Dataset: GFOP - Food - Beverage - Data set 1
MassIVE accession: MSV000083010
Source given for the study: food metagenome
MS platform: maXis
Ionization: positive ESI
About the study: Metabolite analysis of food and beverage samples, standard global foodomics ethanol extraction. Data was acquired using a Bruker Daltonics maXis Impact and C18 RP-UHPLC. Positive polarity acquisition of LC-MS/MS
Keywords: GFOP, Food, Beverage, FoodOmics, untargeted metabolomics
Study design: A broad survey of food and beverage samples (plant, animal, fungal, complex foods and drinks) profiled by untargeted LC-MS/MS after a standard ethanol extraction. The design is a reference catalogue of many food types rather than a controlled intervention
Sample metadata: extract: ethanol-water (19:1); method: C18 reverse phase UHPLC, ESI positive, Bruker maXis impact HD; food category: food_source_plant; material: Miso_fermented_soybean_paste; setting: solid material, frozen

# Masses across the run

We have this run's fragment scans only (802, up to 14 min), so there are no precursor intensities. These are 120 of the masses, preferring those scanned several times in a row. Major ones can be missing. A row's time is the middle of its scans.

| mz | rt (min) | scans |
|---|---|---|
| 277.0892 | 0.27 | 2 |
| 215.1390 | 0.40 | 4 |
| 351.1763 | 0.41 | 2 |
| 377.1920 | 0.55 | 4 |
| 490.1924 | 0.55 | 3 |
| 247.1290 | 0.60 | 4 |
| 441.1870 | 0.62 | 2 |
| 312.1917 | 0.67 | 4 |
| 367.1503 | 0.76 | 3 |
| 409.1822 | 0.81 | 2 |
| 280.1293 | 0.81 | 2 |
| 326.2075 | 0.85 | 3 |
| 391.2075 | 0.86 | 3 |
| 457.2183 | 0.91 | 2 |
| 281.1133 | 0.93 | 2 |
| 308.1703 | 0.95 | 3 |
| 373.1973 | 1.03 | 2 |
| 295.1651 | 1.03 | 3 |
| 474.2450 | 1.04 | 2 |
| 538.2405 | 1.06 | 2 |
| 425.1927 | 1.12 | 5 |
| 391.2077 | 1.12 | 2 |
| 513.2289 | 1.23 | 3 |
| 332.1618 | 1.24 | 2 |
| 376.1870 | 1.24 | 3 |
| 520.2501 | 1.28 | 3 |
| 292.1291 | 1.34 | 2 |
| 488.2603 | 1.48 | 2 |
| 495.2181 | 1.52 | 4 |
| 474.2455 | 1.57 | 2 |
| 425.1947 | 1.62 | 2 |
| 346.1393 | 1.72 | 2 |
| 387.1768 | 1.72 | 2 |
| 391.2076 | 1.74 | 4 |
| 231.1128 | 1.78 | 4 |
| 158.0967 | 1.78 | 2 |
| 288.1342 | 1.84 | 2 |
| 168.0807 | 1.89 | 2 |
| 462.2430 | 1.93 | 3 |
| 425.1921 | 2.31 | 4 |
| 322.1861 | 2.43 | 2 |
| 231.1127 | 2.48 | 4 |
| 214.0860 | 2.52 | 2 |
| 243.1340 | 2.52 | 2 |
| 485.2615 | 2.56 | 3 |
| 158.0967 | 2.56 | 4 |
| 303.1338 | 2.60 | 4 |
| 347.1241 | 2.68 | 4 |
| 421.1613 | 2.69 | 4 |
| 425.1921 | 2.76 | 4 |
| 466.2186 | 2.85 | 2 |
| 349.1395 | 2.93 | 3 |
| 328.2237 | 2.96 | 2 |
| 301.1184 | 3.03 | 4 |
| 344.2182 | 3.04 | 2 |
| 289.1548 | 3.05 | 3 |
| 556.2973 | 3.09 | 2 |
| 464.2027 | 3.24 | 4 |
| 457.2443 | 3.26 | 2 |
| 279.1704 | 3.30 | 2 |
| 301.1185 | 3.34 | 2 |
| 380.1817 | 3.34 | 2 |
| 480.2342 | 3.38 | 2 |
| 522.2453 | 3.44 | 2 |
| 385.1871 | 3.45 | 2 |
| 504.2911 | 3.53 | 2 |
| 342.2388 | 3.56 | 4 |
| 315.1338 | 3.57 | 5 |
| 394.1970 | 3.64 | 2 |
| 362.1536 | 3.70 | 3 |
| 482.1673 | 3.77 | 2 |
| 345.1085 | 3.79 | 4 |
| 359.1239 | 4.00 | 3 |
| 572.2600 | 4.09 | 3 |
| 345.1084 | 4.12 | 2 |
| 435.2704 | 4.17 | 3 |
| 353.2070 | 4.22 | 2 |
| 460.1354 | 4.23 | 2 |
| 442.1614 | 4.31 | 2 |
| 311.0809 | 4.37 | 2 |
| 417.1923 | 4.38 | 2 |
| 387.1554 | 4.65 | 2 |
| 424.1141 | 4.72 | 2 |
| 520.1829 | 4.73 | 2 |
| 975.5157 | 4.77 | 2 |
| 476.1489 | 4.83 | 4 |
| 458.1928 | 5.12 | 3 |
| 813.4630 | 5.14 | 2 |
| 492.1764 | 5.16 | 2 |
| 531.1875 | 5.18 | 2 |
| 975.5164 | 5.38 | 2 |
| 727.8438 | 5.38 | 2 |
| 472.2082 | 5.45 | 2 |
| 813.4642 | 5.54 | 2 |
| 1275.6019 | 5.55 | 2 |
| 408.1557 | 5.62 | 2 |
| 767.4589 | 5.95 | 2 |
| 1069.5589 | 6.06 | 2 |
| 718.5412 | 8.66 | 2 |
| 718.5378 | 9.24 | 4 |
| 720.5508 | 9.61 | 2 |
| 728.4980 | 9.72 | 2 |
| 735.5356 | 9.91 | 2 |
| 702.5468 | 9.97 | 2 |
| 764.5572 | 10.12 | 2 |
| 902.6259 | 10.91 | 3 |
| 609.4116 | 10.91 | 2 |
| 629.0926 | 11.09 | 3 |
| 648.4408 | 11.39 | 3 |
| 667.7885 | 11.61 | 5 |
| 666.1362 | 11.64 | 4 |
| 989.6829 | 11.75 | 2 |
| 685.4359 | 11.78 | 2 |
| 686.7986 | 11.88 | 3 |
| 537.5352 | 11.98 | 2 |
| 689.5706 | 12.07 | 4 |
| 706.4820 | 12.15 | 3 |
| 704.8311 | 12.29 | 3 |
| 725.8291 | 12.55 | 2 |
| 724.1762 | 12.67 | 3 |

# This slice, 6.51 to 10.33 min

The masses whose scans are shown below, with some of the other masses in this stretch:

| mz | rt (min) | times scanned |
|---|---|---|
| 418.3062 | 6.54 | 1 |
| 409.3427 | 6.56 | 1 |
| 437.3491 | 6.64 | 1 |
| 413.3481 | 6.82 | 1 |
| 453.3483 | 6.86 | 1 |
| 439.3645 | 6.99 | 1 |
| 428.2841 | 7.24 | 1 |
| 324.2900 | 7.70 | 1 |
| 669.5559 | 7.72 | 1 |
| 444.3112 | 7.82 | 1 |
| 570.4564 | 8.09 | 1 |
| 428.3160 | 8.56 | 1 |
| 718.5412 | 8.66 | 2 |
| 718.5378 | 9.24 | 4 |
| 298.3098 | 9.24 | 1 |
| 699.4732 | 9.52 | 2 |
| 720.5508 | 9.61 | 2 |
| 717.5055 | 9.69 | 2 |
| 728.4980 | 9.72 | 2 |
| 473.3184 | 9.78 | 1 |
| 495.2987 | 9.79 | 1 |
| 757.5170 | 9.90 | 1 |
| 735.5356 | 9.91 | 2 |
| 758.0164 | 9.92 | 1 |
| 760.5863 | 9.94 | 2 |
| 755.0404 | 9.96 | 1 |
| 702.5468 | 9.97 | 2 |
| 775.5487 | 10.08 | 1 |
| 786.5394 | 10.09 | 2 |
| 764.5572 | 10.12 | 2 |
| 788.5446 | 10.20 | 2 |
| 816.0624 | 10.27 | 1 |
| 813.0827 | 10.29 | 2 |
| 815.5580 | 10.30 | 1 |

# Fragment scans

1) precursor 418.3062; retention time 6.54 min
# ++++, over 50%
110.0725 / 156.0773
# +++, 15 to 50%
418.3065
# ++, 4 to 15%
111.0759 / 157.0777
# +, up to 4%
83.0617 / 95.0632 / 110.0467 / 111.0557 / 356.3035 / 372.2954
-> Ion C24H40N3O3+, likely [M+H]+ of C24H39N3O3; structure open.
Assigned peaks: 156.0773 = C6H10N3O2+ | 418.3065 = precursor

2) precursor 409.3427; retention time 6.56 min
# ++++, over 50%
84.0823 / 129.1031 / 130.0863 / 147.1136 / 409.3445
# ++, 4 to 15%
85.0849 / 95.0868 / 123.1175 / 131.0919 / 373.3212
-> C24H44N2O3, seen as [M+H]+: FA 18:2 amide of lysine.
Assigned peaks: 123.1175 = C9H15+ | 129.1031 = C6H13N2O+ | 130.0863 = C6H12NO2+ | 147.1136 = C6H15N2O2+ | 409.3445 = precursor

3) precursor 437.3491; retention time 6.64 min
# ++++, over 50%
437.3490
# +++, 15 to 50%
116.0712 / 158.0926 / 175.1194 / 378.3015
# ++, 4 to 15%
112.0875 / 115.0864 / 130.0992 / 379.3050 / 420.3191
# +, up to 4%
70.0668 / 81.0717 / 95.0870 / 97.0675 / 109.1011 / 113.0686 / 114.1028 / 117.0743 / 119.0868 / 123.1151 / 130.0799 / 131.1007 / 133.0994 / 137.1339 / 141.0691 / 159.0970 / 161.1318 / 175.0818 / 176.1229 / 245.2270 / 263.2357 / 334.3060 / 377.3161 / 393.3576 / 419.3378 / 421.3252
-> Tentatively the lipid FA 18:2 amide of arginine (C24H44N4O3, [M+H]+).
Assigned peaks: 109.1011 = C8H13+ | 112.0875 = C5H10N3+ | 114.1028 = C5H12N3+ | 115.0864 = C5H11N2O+ | 116.0712 = C5H10NO2+ | 141.0691 = C11H9+ | 158.0926 = C6H12N3O2+ | 175.1194 = C6H15N4O2+ | 334.3060 = C17H40N3O3+ | 377.3161 = C23H41N2O2+ loss of CH4N2O | 378.3015 = C23H40NO3+ loss of CH5N3 | 419.3378 = C24H43N4O2+ loss of H2O | 437.3490 = precursor

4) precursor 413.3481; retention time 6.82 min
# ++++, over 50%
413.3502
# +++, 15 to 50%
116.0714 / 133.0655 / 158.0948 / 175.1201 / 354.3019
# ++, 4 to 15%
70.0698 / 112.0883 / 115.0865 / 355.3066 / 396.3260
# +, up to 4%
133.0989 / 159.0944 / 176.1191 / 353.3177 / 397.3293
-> Likely C16:0 N-Acyl Arginine, CCCCCCCCCCCCCCCC(=O)NC(CCCN=C(N)N)C(=O)O or a close isomer (C22H44N4O3, [M+H]+).
Assigned peaks: 115.0865 = C5H11N2O+ | 116.0714 = C5H10NO2+ | 133.0655 = C9H9O+ | 175.1201 = C6H15N4O2+ | 176.1191 = C10H14N3+ | 353.3177 = C21H41N2O2+ loss of CH4N2O | 354.3019 = C21H40NO3+ loss of CH5N3 | 413.3502 = precursor
Candidates for C22H44N4O3 [M+H]+, with the chance of each: 0.37 C16:0 N-Acyl Arginine, CCCCCCCCCCCCCCCC(=O)NC(CCCN=C(N)N)C(=O)O | 0.63 other

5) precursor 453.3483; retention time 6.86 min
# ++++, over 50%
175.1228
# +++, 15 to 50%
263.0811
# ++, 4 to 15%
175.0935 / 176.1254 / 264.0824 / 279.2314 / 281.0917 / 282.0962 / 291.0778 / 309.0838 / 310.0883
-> Best ion formula, uncertain: C29H45N2O2+. This scan alone may not settle the call.
Assigned peaks: 175.1228 = C11H15N2+ | 279.2314 = C18H31O2+

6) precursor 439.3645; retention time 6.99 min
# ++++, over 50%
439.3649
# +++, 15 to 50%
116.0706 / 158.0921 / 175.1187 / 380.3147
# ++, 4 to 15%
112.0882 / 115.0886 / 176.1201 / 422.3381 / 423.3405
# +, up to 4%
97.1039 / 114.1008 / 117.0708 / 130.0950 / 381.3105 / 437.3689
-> Tentatively the lipid FA 18:1 amide of arginine (C24H46N4O3, [M+H]+).
Assigned peaks: 116.0706 = C5H10NO2+ | 117.0708 = C9H9+ | 158.0921 = C6H12N3O2+ | 175.1187 = C6H15N4O2+ | 381.3105 = C22H41N2O3+ loss of C2H6N2 | 422.3381 = C24H44N3O3+ loss of NH3 | 439.3649 = precursor

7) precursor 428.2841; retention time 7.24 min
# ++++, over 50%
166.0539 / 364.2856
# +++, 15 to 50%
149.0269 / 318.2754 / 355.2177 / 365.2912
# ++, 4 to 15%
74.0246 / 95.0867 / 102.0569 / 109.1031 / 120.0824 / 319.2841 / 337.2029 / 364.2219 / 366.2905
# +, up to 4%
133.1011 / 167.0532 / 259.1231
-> Ion C23H42NO4S+, likely [M+H]+ of C23H41NO4S; structure open. Class: Carboxylic acids and derivatives.
Assigned peaks: 74.0246 = C2H4NO2+ | 149.0269 = C5H9O3S+ | 166.0539 = C5H12NO3S+ | 319.2841 = C18H39O4+ | 355.2177 = C19H33NO3S+• | 364.2856 = C22H38NO3+ loss of CH4OS

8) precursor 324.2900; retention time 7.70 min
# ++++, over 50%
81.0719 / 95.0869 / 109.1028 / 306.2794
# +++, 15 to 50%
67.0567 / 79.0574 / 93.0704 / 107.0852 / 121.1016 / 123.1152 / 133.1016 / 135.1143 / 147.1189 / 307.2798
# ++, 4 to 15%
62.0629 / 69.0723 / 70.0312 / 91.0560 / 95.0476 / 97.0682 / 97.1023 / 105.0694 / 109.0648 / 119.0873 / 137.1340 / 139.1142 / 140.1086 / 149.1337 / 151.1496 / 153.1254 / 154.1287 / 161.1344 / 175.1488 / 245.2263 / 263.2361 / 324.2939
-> Ion formula C20H38NO2+; adduct and structure open. This scan alone may not settle the call.

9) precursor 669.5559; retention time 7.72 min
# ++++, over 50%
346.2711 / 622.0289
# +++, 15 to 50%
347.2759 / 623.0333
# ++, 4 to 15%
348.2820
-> Best ion formula, uncertain: C40H74N2NaO4+. Some main peaks are unassigned, so the spectrum may be mixed.

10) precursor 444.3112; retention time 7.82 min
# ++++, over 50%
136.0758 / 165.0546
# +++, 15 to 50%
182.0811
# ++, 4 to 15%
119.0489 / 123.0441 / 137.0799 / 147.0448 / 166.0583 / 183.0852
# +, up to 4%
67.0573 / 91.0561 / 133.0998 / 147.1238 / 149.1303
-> Lipid FA 18:2 amide of tyrosine (C27H41NO4, [M+H]+), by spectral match. Double-bond position and branching are not determined.
Assigned peaks: 119.0489 = C8H7O+ | 123.0441 = C7H7O2+ | 136.0758 = C8H10NO+ | 147.0448 = C9H7O2+ | 165.0546 = C9H9O3+ | 182.0811 = C9H12NO3+

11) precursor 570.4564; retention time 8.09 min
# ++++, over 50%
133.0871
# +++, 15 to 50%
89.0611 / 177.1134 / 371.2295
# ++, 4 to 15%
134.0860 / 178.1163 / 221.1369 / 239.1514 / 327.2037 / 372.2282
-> Ion formula C29H64NO9+; adduct and structure open. This scan alone may not settle the call.

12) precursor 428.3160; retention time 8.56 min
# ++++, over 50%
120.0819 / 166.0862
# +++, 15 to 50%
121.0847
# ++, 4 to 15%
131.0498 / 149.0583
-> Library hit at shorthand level: FA 18:2 amide of phenylalanine | C27H41NO3 | [M+H]+.
Assigned peaks: 120.0819 = C8H10N+ | 131.0498 = C9H7O+ | 166.0862 = C9H12NO2+

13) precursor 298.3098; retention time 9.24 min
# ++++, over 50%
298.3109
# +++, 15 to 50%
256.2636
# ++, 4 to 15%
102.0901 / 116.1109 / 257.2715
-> Ion C19H40NO+, likely [M+H]+ of C19H39NO; structure open.
Assigned peaks: 256.2636 = C16H34NO+ loss of C3H6 | 298.3109 = precursor
Candidates for C19H39NO [M+H]+, with the chance of each: 0.15 Hexadecanoic acid propylamide, CCCCCCCCCCCCCCCC(=O)NCCC | 0.09 Palmitoylisopropylamide, CCCCCCCCCCCCCCCC(=O)NC(C)C | 0.76 other

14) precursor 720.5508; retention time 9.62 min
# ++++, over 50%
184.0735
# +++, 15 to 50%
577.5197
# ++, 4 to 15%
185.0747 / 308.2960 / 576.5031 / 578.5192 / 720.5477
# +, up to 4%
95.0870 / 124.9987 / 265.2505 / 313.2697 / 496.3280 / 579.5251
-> [M+H]+ of PC 31:0, C39H78NO8P (rule-based lipid annotation). Sum composition; the individual chains are not resolved.
Assigned peaks: 184.0735 = C5H15NO4P+ | 308.2960 = C20H38NO+ | 577.5197 = C37H69O4+ | 720.5477 = precursor

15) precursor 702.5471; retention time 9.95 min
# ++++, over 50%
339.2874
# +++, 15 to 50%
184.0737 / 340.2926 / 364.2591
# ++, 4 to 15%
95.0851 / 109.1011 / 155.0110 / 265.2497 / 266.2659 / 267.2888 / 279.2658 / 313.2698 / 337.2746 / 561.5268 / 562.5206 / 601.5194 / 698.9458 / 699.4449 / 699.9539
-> Best ion formula, uncertain: C39H77NO7P+. This scan alone may not settle the call.

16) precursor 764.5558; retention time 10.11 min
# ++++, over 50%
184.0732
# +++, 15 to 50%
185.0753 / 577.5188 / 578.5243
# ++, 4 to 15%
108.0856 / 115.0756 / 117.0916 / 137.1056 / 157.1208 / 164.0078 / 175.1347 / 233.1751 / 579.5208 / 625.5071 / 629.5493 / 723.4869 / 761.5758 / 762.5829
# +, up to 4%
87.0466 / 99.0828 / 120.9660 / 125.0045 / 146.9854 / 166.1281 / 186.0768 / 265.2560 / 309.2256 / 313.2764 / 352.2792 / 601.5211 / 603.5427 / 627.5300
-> Ion C44H79NO7P+, likely [M+H]+ of C44H78NO7P; structure open. This scan alone may not settle the call.
Assigned peaks: 115.0756 = C6H11O2+ | 117.0916 = C6H13O2+ | 184.0732 = C5H15NO4P+ | 233.1751 = C12H25O4+ | 577.5188 = C37H69O4+ | 629.5493 = C41H73O4+

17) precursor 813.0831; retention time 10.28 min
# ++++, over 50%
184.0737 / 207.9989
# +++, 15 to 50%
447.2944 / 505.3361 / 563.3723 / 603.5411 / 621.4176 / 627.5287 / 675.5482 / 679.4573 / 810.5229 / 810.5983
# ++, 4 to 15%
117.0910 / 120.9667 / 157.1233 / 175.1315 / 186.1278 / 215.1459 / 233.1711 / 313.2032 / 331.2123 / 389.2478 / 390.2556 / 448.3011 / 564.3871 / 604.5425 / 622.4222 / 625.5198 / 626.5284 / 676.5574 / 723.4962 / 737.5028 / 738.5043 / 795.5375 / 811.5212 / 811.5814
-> Low-mass fragments fit 157.1233 C9H17O2+, 117.0910 C6H13O2+.

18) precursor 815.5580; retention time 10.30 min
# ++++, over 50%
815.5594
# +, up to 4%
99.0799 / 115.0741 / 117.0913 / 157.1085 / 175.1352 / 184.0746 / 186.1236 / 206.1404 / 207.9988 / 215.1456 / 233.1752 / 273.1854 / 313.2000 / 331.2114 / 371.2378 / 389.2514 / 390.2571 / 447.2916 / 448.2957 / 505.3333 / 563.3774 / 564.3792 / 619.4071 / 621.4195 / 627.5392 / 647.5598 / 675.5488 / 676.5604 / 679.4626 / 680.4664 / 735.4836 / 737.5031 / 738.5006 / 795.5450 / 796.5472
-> Low-mass fragments fit 157.1085 C6H13N4O+, 117.0913 C6H13O2+.

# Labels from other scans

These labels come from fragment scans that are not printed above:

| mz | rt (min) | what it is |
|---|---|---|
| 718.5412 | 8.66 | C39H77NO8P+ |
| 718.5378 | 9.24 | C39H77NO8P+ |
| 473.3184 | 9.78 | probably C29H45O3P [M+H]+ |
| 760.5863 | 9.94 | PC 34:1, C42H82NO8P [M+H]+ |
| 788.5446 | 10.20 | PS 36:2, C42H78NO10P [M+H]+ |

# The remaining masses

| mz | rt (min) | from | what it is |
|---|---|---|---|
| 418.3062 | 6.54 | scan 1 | probably C24H39N3O3 [M+H]+ |
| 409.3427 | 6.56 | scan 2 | putatively FA 18:2 amide of lysine, C24H44N2O3 [M+H]+ |
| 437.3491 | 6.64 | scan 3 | tentatively FA 18:2 amide of arginine, C24H44N4O3 [M+H]+ |
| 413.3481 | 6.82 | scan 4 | likely C16:0 N-Acyl Arginine or an isomer, C22H44N4O3 [M+H]+ |
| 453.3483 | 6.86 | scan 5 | tentatively C29H45N2O2+ |
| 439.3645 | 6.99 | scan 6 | tentatively FA 18:1 amide of arginine, C24H46N4O3 [M+H]+ |
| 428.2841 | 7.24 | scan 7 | probably C23H41NO4S [M+H]+ |
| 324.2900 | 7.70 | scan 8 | probably C20H38NO2+ |
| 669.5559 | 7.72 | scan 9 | tentatively C40H74N2NaO4+ (the spectrum may be mixed) |
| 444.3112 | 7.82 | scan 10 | putatively FA 18:2 amide of tyrosine, C27H41NO4 [M+H]+ |
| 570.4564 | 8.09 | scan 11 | probably C29H64NO9+ |
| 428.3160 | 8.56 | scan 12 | putatively FA 18:2 amide of phenylalanine, C27H41NO3 [M+H]+ |
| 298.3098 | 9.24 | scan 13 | probably C19H39NO [M+H]+ |
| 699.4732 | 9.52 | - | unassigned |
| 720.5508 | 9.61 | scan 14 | PC 31:0, C39H78NO8P [M+H]+ |
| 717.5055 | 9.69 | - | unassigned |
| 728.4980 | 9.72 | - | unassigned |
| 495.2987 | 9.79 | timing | probably [M+Na]+ of the molecule that gives 473.3184 (C29H45O3P) |
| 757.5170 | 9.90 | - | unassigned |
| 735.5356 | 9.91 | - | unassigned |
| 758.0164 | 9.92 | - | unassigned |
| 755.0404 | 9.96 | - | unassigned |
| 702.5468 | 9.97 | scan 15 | tentatively C39H77NO7P+ |
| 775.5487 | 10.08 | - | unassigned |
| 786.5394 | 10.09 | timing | probably [M+Na]+ of the molecule that gives 764.5572 (C44H78NO7P) |
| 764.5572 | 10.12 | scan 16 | probably C44H78NO7P [M+H]+ |
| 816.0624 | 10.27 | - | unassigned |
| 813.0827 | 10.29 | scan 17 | unassigned |
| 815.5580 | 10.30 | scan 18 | unassigned |

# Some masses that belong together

- At 9.78 min, 2 masses probably come from one molecule, C29H45O3P: 473.3184 [M+H]+ and 495.2987 [M+Na]+.
- At 10.12 min, 2 masses probably come from one molecule, C44H78NO7P: 764.5572 [M+H]+ and 786.5394 [M+Na]+.